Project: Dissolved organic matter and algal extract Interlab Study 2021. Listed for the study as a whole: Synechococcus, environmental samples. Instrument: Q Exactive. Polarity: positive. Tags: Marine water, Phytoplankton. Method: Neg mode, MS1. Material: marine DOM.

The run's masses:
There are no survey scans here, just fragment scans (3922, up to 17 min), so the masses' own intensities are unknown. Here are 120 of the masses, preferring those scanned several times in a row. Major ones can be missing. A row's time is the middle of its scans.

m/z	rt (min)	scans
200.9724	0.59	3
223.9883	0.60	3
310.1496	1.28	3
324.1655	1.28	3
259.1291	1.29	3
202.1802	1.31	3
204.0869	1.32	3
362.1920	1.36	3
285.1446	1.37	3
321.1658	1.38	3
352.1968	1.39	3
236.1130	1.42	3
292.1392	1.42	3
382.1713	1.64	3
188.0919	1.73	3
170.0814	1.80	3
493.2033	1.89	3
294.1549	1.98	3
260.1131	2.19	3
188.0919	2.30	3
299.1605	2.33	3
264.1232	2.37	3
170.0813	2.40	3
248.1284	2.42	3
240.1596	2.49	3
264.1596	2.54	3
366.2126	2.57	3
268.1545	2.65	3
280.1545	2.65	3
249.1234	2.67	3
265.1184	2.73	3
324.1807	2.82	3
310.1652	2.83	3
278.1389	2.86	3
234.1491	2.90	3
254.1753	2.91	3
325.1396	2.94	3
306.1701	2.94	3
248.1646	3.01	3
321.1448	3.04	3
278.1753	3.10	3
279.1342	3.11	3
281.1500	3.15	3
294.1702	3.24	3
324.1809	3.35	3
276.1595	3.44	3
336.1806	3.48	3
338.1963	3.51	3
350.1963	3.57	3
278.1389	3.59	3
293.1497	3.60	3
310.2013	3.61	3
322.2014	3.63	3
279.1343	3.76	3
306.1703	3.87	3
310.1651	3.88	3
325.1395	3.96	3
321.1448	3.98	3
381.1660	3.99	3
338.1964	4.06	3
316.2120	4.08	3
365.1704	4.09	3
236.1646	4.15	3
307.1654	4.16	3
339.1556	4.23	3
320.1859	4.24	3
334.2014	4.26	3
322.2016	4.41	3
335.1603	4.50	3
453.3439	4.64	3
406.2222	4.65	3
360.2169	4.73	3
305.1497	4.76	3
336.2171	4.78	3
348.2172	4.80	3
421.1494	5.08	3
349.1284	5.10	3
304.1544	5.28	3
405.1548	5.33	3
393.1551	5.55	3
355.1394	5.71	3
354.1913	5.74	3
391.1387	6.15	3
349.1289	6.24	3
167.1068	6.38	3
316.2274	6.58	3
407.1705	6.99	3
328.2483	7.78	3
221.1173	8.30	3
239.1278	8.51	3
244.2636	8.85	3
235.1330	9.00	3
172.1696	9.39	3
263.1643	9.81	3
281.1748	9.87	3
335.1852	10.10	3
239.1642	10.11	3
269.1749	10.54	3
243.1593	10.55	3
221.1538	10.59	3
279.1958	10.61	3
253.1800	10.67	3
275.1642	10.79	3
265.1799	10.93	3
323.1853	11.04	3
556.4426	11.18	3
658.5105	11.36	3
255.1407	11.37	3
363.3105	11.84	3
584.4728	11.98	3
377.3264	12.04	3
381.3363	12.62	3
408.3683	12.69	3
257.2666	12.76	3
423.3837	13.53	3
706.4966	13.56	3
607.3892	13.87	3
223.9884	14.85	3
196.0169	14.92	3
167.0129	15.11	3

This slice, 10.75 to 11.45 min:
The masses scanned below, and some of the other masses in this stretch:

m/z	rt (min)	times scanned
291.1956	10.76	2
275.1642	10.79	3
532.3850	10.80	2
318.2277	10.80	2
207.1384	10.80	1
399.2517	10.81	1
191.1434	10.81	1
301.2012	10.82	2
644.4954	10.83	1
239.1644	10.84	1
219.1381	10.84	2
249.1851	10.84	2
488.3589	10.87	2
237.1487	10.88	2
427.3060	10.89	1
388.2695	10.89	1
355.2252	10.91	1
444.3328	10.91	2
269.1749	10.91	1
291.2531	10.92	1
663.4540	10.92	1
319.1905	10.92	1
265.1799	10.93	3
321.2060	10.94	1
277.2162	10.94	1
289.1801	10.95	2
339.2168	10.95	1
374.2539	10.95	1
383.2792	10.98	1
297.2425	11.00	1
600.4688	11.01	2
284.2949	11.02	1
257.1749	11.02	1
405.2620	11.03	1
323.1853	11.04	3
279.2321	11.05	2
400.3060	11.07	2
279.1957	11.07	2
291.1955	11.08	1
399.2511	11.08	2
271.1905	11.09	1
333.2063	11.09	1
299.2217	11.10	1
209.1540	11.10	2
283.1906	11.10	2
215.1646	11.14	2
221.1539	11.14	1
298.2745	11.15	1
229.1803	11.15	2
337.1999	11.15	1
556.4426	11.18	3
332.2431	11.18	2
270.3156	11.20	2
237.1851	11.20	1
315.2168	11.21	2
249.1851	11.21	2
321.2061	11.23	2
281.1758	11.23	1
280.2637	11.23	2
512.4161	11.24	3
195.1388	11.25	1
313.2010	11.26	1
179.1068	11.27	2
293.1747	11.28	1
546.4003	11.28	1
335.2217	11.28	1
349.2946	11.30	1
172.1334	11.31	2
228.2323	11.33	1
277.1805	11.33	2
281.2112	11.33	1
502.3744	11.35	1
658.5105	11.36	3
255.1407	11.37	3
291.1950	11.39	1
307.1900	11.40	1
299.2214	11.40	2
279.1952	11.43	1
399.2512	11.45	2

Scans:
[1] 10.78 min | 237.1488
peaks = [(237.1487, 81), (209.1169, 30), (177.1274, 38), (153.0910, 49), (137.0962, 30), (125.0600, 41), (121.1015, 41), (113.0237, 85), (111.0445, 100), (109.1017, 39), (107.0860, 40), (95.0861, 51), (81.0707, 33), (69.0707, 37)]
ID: Composition C14H21O3+; not identified further.
Annotated peaks: 69.0707: C5H9+ | 81.0707: C6H9+ | 95.0861: C7H11+ | 107.0860: C8H11+ | 109.1017: C8H13+ | 111.0445: C6H7O2+ | 113.0237: C5H5O3+ | 125.0600: C7H9O2+ | 137.0962: C9H13O+ | 153.0910: C9H13O2+ | 177.1274: C12H17O+ | 237.1487: C14H21O3+ precursor

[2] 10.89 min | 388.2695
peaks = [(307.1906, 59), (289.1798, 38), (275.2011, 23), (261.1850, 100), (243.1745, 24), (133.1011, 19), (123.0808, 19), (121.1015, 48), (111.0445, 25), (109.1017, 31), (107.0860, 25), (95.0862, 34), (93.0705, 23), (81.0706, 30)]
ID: Likely formula C20H34O6 ([M+NH4]+, ion C20H38NO6+).
Annotated peaks: 81.0706: C6H9+ | 93.0705: C7H9+ | 95.0862: C7H11+ | 107.0860: C8H11+ | 109.1017: C8H13+ | 111.0445: C6H7O2+ | 243.1745: C17H23O+ | 261.1850: C17H25O2+ | 275.2011: C18H27O2+ | 289.1798: C18H25O3+ | 307.1906: C18H27O4+

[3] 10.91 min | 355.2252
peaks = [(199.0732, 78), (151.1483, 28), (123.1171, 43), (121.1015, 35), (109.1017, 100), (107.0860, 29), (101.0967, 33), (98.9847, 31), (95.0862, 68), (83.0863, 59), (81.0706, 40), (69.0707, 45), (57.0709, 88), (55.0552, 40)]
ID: Likely formula C16H35O6P ([M+H]+, ion C16H36O6P+).
Annotated peaks: 55.0552: C4H7+ | 57.0709: C4H9+ | 69.0707: C5H9+ | 81.0706: C6H9+ | 83.0863: C6H11+ | 95.0862: C7H11+ | 98.9847: H4O4P+ | 101.0967: C6H13O+ | 107.0860: C8H11+ | 109.1017: C8H13+ | 123.1171: C9H15+ | 151.1483: C11H19+ | 199.0732: C6H16O5P+
Structure candidates for C16H35O6P [M+H]+, most likely first: CCCCOCCOP(=O)(OCCCC)OCCOCCCC (in silico) (21%) | none of these (79%)

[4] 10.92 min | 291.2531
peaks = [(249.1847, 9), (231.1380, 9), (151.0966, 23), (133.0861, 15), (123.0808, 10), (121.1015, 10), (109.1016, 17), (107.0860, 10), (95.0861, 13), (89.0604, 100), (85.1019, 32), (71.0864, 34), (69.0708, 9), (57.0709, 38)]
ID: Likely formula C16H34O4 ([M+H]+, ion C16H35O4+). Likely class: Organooxygen compounds.
Annotated peaks: 57.0709: C4H9+ | 69.0708: C5H9+ | 71.0864: C5H11+ | 85.1019: C6H13+ | 95.0861: C7H11+ | 107.0860: C8H11+ | 109.1016: C8H13+ | 151.0966: C6H15O4+
Structure candidates for C16H34O4 [M+H]+, most likely first: 2-[2-(2-decoxyethoxy)ethoxy]ethanol, CCCCCCCCCCOCCOCCOCCO (43%) | none of these (57%)

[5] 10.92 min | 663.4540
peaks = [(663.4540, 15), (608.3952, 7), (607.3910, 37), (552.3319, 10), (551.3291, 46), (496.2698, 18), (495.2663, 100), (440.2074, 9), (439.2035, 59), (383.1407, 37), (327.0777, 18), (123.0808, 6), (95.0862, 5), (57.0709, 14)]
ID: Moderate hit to Tris(2,4-di-tert-butylphenyl)phosphate, CC(C)(C)c1ccc(OP(=O)(Oc2ccc(C(C)(C)C)cc2C(C)(C)C)Oc2ccc(C(C)(C)C)cc2C(C)(C)C)c(C(C)(C)C)c1; C42H63O4P as [M+H]+. The formula is firmer than the structure.
Annotated peaks: 383.1407: C22H24O4P+ | 439.2035: C26H32O4P+ | 495.2663: C30H40O4P+ | 551.3291: C34H48O4P+ | 607.3910: C38H56O4P+ | 663.4540: C42H64O4P+ precursor

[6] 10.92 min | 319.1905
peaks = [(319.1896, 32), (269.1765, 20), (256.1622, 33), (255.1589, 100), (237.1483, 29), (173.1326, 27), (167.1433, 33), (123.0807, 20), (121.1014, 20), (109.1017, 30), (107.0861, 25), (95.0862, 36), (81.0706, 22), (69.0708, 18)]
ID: Composition C19H27O4+; not identified further.
Annotated peaks: 69.0708: C5H9+ | 81.0706: C6H9+ | 95.0862: C7H11+ | 107.0861: C8H11+ | 109.1017: C8H13+ | 167.1433: C11H19O+ | 173.1326: C13H17+ | 269.1765: C15H25O4+ | 319.1896: C19H27O4+ precursor

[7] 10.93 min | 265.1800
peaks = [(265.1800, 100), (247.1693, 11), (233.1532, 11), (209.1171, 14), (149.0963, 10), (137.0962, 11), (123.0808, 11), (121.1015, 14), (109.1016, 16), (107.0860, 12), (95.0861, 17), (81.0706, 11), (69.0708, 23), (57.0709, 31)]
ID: Composition C16H25O3+; not identified further.
Annotated peaks: 57.0709: C4H9+ | 69.0708: C5H9+ | 81.0706: C6H9+ | 95.0861: C7H11+ | 107.0860: C8H11+ | 109.1016: C8H13+ | 137.0962: C9H13O+ | 149.0963: C10H13O+ | 209.1171: C12H17O3+ | 247.1693: C16H23O2+ | 265.1800: C16H25O3+ precursor

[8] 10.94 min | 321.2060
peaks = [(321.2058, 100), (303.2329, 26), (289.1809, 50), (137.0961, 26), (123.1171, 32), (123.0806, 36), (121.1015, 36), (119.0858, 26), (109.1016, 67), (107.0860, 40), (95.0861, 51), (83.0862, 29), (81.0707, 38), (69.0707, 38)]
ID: Composition C19H29O4+; not identified further.
Annotated peaks: 69.0707: C5H9+ | 81.0707: C6H9+ | 83.0862: C6H11+ | 95.0861: C7H11+ | 107.0860: C8H11+ | 109.1016: C8H13+ | 119.0858: C9H11+ | 123.1171: C9H15+ | 137.0961: C9H13O+ | 289.1809: C18H25O3+ | 321.2058: C19H29O4+ precursor

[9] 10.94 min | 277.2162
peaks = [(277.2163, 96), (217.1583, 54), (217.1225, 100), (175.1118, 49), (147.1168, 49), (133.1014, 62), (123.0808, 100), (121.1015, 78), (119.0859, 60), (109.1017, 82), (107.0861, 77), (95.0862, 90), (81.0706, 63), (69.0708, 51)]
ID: Composition C18H29O2+; not identified further.
Annotated peaks: 69.0708: C5H9+ | 81.0706: C6H9+ | 95.0862: C7H11+ | 107.0861: C8H11+ | 109.1017: C8H13+ | 119.0859: C9H11+ | 147.1168: C11H15+ | 175.1118: C12H15O+ | 277.2163: C18H29O2+ precursor

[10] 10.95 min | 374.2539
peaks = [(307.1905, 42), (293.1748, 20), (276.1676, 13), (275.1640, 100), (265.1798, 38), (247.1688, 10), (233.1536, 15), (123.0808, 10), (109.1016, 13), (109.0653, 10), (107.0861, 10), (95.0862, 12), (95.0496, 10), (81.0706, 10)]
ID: Likely formula C19H32O6 ([M+NH4]+, ion C19H36NO6+).
Annotated peaks: 81.0706: C6H9+ | 95.0496: C6H7O+ | 95.0862: C7H11+ | 107.0861: C8H11+ | 109.0653: C7H9O+ | 109.1016: C8H13+ | 265.1798: C16H25O3+ | 275.1640: C17H23O3+ | 293.1748: C17H25O4+ | 307.1905: C18H27O4+

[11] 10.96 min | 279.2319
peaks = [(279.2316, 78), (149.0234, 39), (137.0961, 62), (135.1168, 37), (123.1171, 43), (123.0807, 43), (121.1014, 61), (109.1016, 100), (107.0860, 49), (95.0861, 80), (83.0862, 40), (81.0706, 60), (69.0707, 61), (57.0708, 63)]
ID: Composition C18H31O2+; not identified further.
Annotated peaks: 57.0708: C4H9+ | 69.0707: C5H9+ | 81.0706: C6H9+ | 83.0862: C6H11+ | 95.0861: C7H11+ | 107.0860: C8H11+ | 109.1016: C8H13+ | 123.1171: C9H15+ | 135.1168: C10H15+ | 137.0961: C9H13O+ | 279.2316: C18H31O2+ precursor

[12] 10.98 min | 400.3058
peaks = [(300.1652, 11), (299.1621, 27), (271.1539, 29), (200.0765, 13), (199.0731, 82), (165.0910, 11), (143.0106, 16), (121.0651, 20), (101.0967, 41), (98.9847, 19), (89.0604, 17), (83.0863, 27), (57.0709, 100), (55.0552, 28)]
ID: Likely formula C22H38O5 ([M+NH4]+, ion C22H42NO5+). Likely class: Benzene and substituted derivatives.
Annotated peaks: 55.0552: C4H7+ | 57.0709: C4H9+ | 83.0863: C6H11+ | 101.0967: C6H13O+ | 121.0651: C8H9O+ | 165.0910: C10H13O2+ | 271.1539: C14H23O5+
Structure candidates for C22H38O5 [M+NH4]+, most likely first: Triton X-45(n=4), CC(C)(C)CC(C)(C)c1ccc(OCCOCCOCCOCCO)cc1 (44%) | none of these (56%)

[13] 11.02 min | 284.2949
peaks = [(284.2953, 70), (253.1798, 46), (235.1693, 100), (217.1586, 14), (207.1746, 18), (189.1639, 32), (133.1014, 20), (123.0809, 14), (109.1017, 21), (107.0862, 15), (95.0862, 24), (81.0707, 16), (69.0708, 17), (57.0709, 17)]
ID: Composition C18H38NO+; not identified further.

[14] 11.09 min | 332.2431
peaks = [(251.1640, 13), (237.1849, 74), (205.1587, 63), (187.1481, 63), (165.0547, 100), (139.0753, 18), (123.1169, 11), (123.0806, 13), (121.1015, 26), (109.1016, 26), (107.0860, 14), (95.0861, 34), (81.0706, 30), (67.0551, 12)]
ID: Likely formula C17H30O5 ([M+NH4]+, ion C17H34NO5+).
Annotated peaks: 67.0551: C5H7+ | 81.0706: C6H9+ | 95.0861: C7H11+ | 107.0860: C8H11+ | 109.1016: C8H13+ | 123.1169: C9H15+ | 139.0753: C8H11O2+ | 165.0547: C9H9O3+ | 187.1481: C14H19+ | 205.1587: C14H21O+ | 237.1849: C15H25O2+

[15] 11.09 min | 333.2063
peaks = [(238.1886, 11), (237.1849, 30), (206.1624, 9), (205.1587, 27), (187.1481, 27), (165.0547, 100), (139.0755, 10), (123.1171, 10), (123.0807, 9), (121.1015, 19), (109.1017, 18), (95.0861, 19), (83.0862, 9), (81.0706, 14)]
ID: Composition C20H29O4+; not identified further.
Annotated peaks: 81.0706: C6H9+ | 83.0862: C6H11+ | 95.0861: C7H11+ | 109.1017: C8H13+ | 123.1171: C9H15+ | 139.0755: C8H11O2+ | 165.0547: C9H9O3+ | 187.1481: C14H19+ | 205.1587: C14H21O+ | 237.1849: C15H25O2+

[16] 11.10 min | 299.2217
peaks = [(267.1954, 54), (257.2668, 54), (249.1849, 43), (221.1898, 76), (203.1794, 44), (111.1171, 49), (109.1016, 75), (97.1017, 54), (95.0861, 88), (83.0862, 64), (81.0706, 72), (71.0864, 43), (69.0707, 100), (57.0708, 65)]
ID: Likely formula C17H30O4 ([M+H]+, ion C17H31O4+).
Annotated peaks: 57.0708: C4H9+ | 69.0707: C5H9+ | 71.0864: C5H11+ | 81.0706: C6H9+ | 83.0862: C6H11+ | 95.0861: C7H11+ | 97.1017: C7H13+ | 109.1016: C8H13+ | 111.1171: C8H15+ | 203.1794: C15H23+ | 221.1898: C15H25O+ | 249.1849: C16H25O2+ | 267.1954: C16H27O3+

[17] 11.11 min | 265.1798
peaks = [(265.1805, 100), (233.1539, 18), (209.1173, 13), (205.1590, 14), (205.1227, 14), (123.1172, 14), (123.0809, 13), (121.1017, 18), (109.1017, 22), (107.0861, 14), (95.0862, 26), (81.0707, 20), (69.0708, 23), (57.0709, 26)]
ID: Composition C16H25O3+; not identified further.
Annotated peaks: 57.0709: C4H9+ | 69.0708: C5H9+ | 81.0707: C6H9+ | 95.0862: C7H11+ | 107.0861: C8H11+ | 109.1017: C8H13+ | 123.1172: C9H15+ | 205.1227: C13H17O2+ | 205.1590: C14H21O+ | 209.1173: C12H17O3+ | 233.1539: C15H21O2+ | 265.1805: C16H25O3+ precursor

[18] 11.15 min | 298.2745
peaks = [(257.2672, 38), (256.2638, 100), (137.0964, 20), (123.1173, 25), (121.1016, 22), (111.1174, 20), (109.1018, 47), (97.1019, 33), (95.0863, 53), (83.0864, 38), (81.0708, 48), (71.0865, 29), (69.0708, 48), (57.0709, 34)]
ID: Composition C18H36NO2+; not identified further.
Annotated peaks: 57.0709: C4H9+ | 69.0708: C5H9+ | 71.0865: C5H11+ | 81.0708: C6H9+ | 83.0864: C6H11+ | 95.0863: C7H11+ | 97.1019: C7H13+ | 109.1018: C8H13+ | 111.1174: C8H15+ | 123.1173: C9H15+ | 137.0964: C9H13O+ | 256.2638: C16H34NO+

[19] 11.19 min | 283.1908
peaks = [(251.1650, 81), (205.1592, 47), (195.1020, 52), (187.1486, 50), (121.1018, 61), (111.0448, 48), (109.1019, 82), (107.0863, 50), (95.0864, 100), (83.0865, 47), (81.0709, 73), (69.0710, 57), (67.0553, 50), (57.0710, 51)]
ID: Composition C16H27O4+; not identified further.
Annotated peaks: 57.0710: C4H9+ | 67.0553: C5H7+ | 69.0710: C5H9+ | 81.0709: C6H9+ | 83.0865: C6H11+ | 95.0864: C7H11+ | 107.0863: C8H11+ | 109.1019: C8H13+ | 111.0448: C6H7O2+ | 187.1486: C14H19+ | 195.1020: C11H15O3+ | 205.1592: C14H21O+ | 251.1650: C15H23O3+

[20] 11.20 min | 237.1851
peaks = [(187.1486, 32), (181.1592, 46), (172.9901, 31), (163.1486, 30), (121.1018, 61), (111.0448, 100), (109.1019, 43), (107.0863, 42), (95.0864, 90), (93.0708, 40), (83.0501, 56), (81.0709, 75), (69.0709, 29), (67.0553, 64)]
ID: Composition C15H25O2+; not identified further.
Annotated peaks: 67.0553: C5H7+ | 69.0709: C5H9+ | 81.0709: C6H9+ | 83.0501: C5H7O+ | 93.0708: C7H9+ | 95.0864: C7H11+ | 107.0863: C8H11+ | 109.1019: C8H13+ | 111.0448: C6H7O2+ | 163.1486: C12H19+ | 181.1592: C12H21O+ | 187.1486: C14H19+

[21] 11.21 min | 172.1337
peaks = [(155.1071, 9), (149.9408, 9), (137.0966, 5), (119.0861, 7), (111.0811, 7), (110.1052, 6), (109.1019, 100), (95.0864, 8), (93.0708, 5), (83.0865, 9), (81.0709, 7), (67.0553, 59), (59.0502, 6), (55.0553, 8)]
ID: Composition C9H18NO2+; not identified further.
Annotated peaks: 55.0553: C4H7+ | 59.0502: C3H7O+ | 67.0553: C5H7+ | 81.0709: C6H9+ | 83.0865: C6H11+ | 93.0708: C7H9+ | 95.0864: C7H11+ | 109.1019: C8H13+ | 111.0811: C7H11O+ | 119.0861: C9H11+ | 137.0966: C9H13O+ | 155.1071: C9H15O2+

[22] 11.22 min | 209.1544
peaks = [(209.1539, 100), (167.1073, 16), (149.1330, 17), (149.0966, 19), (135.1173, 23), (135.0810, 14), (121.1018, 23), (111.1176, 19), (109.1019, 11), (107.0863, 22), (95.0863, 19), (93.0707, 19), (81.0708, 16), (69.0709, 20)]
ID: Composition C13H21O2+; not identified further.
Annotated peaks: 69.0709: C5H9+ | 81.0708: C6H9+ | 93.0707: C7H9+ | 95.0863: C7H11+ | 107.0863: C8H11+ | 109.1019: C8H13+ | 111.1176: C8H15+ | 135.0810: C9H11O+ | 135.1173: C10H15+ | 149.0966: C10H13O+ | 149.1330: C11H17+ | 167.1073: C10H15O2+ | 209.1539: C13H21O2+ precursor

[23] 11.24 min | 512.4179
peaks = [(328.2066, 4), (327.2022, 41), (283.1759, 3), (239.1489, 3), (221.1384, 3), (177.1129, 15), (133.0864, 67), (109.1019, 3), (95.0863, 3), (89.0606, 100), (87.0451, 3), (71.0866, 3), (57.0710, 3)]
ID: Likely formula C26H54O8 ([M+NH4]+, ion C26H58NO8+).
Annotated peaks: 89.0606: C4H9O2+ | 177.1129: C8H17O4+ | 327.2022: C14H31O8+

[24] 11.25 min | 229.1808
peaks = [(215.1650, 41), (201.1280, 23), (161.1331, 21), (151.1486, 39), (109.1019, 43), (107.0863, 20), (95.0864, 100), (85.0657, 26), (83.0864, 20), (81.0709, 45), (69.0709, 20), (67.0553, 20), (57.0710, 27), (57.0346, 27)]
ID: Likely formula C13H24O3 ([M+H]+, ion C13H25O3+).
Annotated peaks: 57.0346: C3H5O+ | 57.0710: C4H9+ | 67.0553: C5H7+ | 69.0709: C5H9+ | 81.0709: C6H9+ | 83.0864: C6H11+ | 85.0657: C5H9O+ | 95.0864: C7H11+ | 107.0863: C8H11+ | 109.1019: C8H13+ | 151.1486: C11H19+ | 161.1331: C12H17+ | 215.1650: C12H23O3+

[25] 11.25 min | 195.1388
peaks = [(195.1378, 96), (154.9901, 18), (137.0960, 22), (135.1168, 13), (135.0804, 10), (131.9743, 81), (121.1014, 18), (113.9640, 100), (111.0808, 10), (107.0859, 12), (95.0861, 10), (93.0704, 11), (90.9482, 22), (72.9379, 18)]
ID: Likely formula C12H18O2 ([M+H]+, ion C12H19O2+). Much of the strong signal is not assigned to this ion.

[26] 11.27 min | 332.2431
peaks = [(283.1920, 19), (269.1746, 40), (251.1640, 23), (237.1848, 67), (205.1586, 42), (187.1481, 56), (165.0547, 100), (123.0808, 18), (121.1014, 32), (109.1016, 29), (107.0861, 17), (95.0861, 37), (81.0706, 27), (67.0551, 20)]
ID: Likely formula C17H30O5 ([M+NH4]+, ion C17H34NO5+).
Annotated peaks: 67.0551: C5H7+ | 81.0706: C6H9+ | 95.0861: C7H11+ | 107.0861: C8H11+ | 109.1016: C8H13+ | 165.0547: C9H9O3+ | 187.1481: C14H19+ | 205.1586: C14H21O+ | 237.1848: C15H25O2+ | 251.1640: C15H23O3+ | 269.1746: C15H25O4+ | 283.1920: C16H27O4+

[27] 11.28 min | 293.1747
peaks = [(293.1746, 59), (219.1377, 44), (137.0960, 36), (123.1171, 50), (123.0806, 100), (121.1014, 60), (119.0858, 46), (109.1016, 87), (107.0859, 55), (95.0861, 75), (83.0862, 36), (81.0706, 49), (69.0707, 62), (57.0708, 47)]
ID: Composition C17H25O4+; not identified further.
Annotated peaks: 57.0708: C4H9+ | 69.0707: C5H9+ | 81.0706: C6H9+ | 83.0862: C6H11+ | 95.0861: C7H11+ | 107.0859: C8H11+ | 109.1016: C8H13+ | 119.0858: C9H11+ | 123.1171: C9H15+ | 137.0960: C9H13O+ | 219.1377: C14H19O2+ | 293.1746: C17H25O4+ precursor

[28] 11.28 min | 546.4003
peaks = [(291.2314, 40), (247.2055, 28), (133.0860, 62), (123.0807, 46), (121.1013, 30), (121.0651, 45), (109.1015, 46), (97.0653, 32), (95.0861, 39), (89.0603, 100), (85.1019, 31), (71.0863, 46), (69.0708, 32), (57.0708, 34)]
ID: Likely formula C29H52O8 ([M+NH4]+, ion C29H56NO8+).
Annotated peaks: 57.0708: C4H9+ | 69.0708: C5H9+ | 71.0863: C5H11+ | 85.1019: C6H13+ | 95.0861: C7H11+ | 97.0653: C6H9O+ | 109.1015: C8H13+ | 121.0651: C8H9O+ | 247.2055: C17H27O+
Structure candidates for C29H52O8 [M+NH4]+, most likely first: CCCCCCCCCc1ccc(OCCOCCOCCOCCOCCOCCOCCO)cc1 (10%) | none of these (90%)

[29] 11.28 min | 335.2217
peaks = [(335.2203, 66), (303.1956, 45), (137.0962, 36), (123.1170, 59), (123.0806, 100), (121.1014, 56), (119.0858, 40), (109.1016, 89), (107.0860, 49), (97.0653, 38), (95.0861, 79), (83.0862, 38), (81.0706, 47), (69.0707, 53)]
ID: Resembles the [M+H-H2O]+ spectrum of FA 18:3;O2 (m/z 293.2111); the precursor differs by +C2H2O. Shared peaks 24, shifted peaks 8. Ion formula C20H31O4+. The link is tentative.
Annotated peaks: 69.0707: C5H9+ | 81.0706: C6H9+ | 83.0862: C6H11+ | 95.0861: C7H11+ | 97.0653: C6H9O+ | 107.0860: C8H11+ | 109.1016: C8H13+ | 119.0858: C9H11+ | 123.1170: C9H15+ | 137.0962: C9H13O+ | 335.2203: C20H31O4+ precursor

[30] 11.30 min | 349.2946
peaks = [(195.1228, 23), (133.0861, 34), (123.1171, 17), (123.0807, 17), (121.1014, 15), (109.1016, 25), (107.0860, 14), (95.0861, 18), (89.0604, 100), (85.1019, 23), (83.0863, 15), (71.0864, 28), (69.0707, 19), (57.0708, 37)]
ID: Likely formula C19H40O5 ([M+H]+, ion C19H41O5+).
Annotated peaks: 57.0708: C4H9+ | 69.0707: C5H9+ | 71.0864: C5H11+ | 83.0863: C6H11+ | 85.1019: C6H13+ | 95.0861: C7H11+ | 107.0860: C8H11+ | 109.1016: C8H13+ | 123.1171: C9H15+ | 195.1228: C8H19O5+
Structure candidates for C19H40O5 [M+H]+, most likely first: 2-[2-[2-(2-undecoxyethoxy)ethoxy]ethoxy]ethanol, CCCCCCCCCCCOCCOCCOCCOCCO (43%) | none of these (57%)

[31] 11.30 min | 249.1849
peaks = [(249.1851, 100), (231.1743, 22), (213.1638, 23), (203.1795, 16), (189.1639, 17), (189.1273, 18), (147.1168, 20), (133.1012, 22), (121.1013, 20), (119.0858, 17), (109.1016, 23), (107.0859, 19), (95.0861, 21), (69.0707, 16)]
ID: Composition C16H25O2+; not identified further.
Annotated peaks: 69.0707: C5H9+ | 95.0861: C7H11+ | 107.0859: C8H11+ | 109.1016: C8H13+ | 119.0858: C9H11+ | 147.1168: C11H15+ | 189.1273: C13H17O+ | 189.1639: C14H21+ | 203.1795: C15H23+ | 213.1638: C16H21+ | 231.1743: C16H23O+ | 249.1851: C16H25O2+ precursor

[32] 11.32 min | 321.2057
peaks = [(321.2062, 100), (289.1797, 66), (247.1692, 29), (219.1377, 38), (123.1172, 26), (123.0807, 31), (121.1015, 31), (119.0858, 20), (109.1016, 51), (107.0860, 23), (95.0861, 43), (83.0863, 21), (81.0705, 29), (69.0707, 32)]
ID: Composition C19H29O4+; not identified further.
Annotated peaks: 69.0707: C5H9+ | 81.0705: C6H9+ | 83.0863: C6H11+ | 95.0861: C7H11+ | 107.0860: C8H11+ | 109.1016: C8H13+ | 119.0858: C9H11+ | 123.1172: C9H15+ | 219.1377: C14H19O2+ | 247.1692: C16H23O2+ | 289.1797: C18H25O3+ | 321.2062: C19H29O4+ precursor

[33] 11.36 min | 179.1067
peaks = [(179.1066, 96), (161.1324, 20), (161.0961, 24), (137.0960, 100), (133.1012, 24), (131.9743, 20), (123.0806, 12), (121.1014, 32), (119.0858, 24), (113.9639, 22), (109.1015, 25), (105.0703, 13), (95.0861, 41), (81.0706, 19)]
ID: Composition C11H15O2+; not identified further. Likely class: Organooxygen compounds.
Annotated peaks: 81.0706: C6H9+ | 95.0861: C7H11+ | 105.0703: C8H9+ | 109.1015: C8H13+ | 119.0858: C9H11+ | 137.0960: C9H13O+ | 161.0961: C11H13O+ | 179.1066: C11H15O2+ precursor

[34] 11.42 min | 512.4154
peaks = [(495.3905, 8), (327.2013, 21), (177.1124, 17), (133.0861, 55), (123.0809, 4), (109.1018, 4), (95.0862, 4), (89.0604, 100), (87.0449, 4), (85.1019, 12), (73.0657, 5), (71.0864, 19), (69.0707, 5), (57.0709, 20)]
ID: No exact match. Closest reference: Polidocanol, CCCCCCCCCCCCOCCOCCOCCOCCOCCOCCOCCOCCOCCO ([M+NH4]+ 600.4681), shifted by -88.0524 (-C4H8O2). (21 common, 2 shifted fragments) Likely C26H54O8, observed as [M+NH4]+. Treat the relationship as a lead only.
Annotated peaks: 57.0709: C4H9+ | 69.0707: C5H9+ | 71.0864: C5H11+ | 73.0657: C4H9O+ | 85.1019: C6H13+ | 87.0449: C4H7O2+ | 89.0604: C4H9O2+ | 177.1124: C8H17O4+ | 327.2013: C14H31O8+ | 495.3905: C26H55O8+

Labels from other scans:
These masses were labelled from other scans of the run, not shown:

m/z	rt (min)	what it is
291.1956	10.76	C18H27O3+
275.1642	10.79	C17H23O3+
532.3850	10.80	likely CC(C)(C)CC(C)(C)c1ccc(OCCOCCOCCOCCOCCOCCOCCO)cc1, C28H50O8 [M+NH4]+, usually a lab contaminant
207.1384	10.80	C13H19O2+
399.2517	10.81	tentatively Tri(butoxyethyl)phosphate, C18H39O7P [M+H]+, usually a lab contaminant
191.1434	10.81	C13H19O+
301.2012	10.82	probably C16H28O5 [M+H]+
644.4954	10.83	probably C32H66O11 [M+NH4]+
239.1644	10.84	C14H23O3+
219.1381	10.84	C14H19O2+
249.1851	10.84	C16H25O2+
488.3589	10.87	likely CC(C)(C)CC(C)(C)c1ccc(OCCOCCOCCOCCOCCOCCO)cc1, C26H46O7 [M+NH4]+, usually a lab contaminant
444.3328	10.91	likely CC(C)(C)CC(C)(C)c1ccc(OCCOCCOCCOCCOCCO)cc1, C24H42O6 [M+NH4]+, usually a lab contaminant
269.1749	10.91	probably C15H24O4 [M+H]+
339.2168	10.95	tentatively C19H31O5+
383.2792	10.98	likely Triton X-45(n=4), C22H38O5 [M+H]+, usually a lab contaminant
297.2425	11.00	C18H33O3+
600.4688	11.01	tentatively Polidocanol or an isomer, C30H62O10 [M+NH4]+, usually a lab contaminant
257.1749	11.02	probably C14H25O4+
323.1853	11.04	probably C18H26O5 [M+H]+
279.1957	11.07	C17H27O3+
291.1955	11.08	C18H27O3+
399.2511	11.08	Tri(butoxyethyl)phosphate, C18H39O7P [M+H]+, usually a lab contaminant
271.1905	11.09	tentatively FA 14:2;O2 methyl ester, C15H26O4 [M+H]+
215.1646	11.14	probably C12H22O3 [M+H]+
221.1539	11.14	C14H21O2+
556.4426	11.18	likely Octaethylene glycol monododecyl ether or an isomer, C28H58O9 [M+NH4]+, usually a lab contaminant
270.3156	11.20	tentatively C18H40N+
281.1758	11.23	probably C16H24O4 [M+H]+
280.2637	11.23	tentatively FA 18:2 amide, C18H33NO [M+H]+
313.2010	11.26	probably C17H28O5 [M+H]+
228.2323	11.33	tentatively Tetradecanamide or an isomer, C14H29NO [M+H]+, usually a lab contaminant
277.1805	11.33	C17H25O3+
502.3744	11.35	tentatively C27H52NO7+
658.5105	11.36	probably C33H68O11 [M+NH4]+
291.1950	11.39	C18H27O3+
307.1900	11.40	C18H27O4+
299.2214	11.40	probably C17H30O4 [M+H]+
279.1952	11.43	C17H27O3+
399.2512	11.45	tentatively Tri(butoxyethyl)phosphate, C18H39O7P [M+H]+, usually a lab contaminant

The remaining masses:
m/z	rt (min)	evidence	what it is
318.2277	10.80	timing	probably [M+NH4]+ of the molecule that gives 301.2012 (C16H28O5)
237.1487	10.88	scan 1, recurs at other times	C14H21O3+ (perhaps background, or a peak's tail)
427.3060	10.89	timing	probably [M+H]+ of the molecule that gives 444.3328 (likely CC(C)(C)CC(C)(C)c1ccc(OCCOCCOCCOCCOCCO)cc1), usually a lab contaminant
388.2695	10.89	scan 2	probably C20H34O6 [M+NH4]+
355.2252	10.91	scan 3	probably C16H35O6P [M+H]+
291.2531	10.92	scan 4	probably C16H34O4 [M+H]+
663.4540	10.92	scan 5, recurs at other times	tentatively Tris(2,4-di-tert-butylphenyl)phosphate or an isomer, C42H63O4P [M+H]+, usually a lab contaminant (perhaps background, or a peak's tail)
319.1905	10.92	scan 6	C19H27O4+
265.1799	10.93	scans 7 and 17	C16H25O3+
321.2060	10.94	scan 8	C19H29O4+
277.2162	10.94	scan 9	C18H29O2+
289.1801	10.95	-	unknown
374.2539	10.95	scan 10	probably C19H32O6 [M+NH4]+
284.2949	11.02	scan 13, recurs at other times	probably C18H38NO+ (perhaps background, or a peak's tail)
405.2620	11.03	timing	probably [M+Na]+ of the molecule that gives 383.2792 (likely Triton X-45(n=4)), usually a lab contaminant
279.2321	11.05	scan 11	C18H31O2+
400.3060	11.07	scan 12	probably C22H38O5 [M+NH4]+, in a PEG-type series, so probably a contaminant
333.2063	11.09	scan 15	C20H29O4+
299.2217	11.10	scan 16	probably C17H30O4 [M+H]+
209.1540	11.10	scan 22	C13H21O2+
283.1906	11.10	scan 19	C16H27O4+
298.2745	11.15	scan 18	C18H36NO2+
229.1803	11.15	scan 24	probably C13H24O3 [M+H]+
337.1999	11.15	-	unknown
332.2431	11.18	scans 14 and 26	probably C17H30O5 [M+NH4]+
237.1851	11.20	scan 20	C15H25O2+
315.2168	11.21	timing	probably [M+H]+ of the molecule that gives 332.2431 (C17H30O5)
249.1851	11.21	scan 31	C16H25O2+
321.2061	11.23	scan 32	C19H29O4+
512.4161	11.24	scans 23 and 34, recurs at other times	probably C26H54O8 [M+NH4]+ (perhaps background, or a peak's tail)
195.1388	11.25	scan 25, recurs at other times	probably C12H18O2 [M+H]+ (the spectrum may be mixed) (perhaps background, or a peak's tail)
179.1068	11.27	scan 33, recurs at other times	C11H15O2+ (perhaps background, or a peak's tail)
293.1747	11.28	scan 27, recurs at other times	C17H25O4+ (perhaps background, or a peak's tail)
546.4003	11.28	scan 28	probably C29H52O8 [M+NH4]+
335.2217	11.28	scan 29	C20H31O4+
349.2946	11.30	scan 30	probably C19H40O5 [M+H]+
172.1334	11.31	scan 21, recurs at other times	C9H18NO2+ (perhaps background, or a peak's tail)
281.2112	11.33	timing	probably [M+H-H2O]+ of the molecule that gives 299.2214 (C17H30O4)
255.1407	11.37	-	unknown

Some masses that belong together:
- At 10.82 min, 2 masses probably come from one molecule, C16H28O5: 301.2012 [M+H]+ and 318.2277 [M+NH4]+.
- At 10.91 min, 2 masses probably come from one molecule, likely CC(C)(C)CC(C)(C)c1ccc(OCCOCCOCCOCCOCCO)cc1 (C24H42O6), usually a lab contaminant: 444.3328 [M+NH4]+ and 427.3060 [M+H]+.
- At 10.98 min, 2 masses probably come from one molecule, likely Triton X-45(n=4) (C22H38O5), usually a lab contaminant: 383.2792 [M+H]+ and 405.2620 [M+Na]+.
- At 11.18 min, 2 masses probably come from one molecule, C17H30O5: 332.2431 [M+NH4]+ and 315.2168 [M+H]+.
- At 11.40 min, 2 masses probably come from one molecule, C17H30O4: 299.2214 [M+H]+ and 281.2112 [M+H-H2O]+.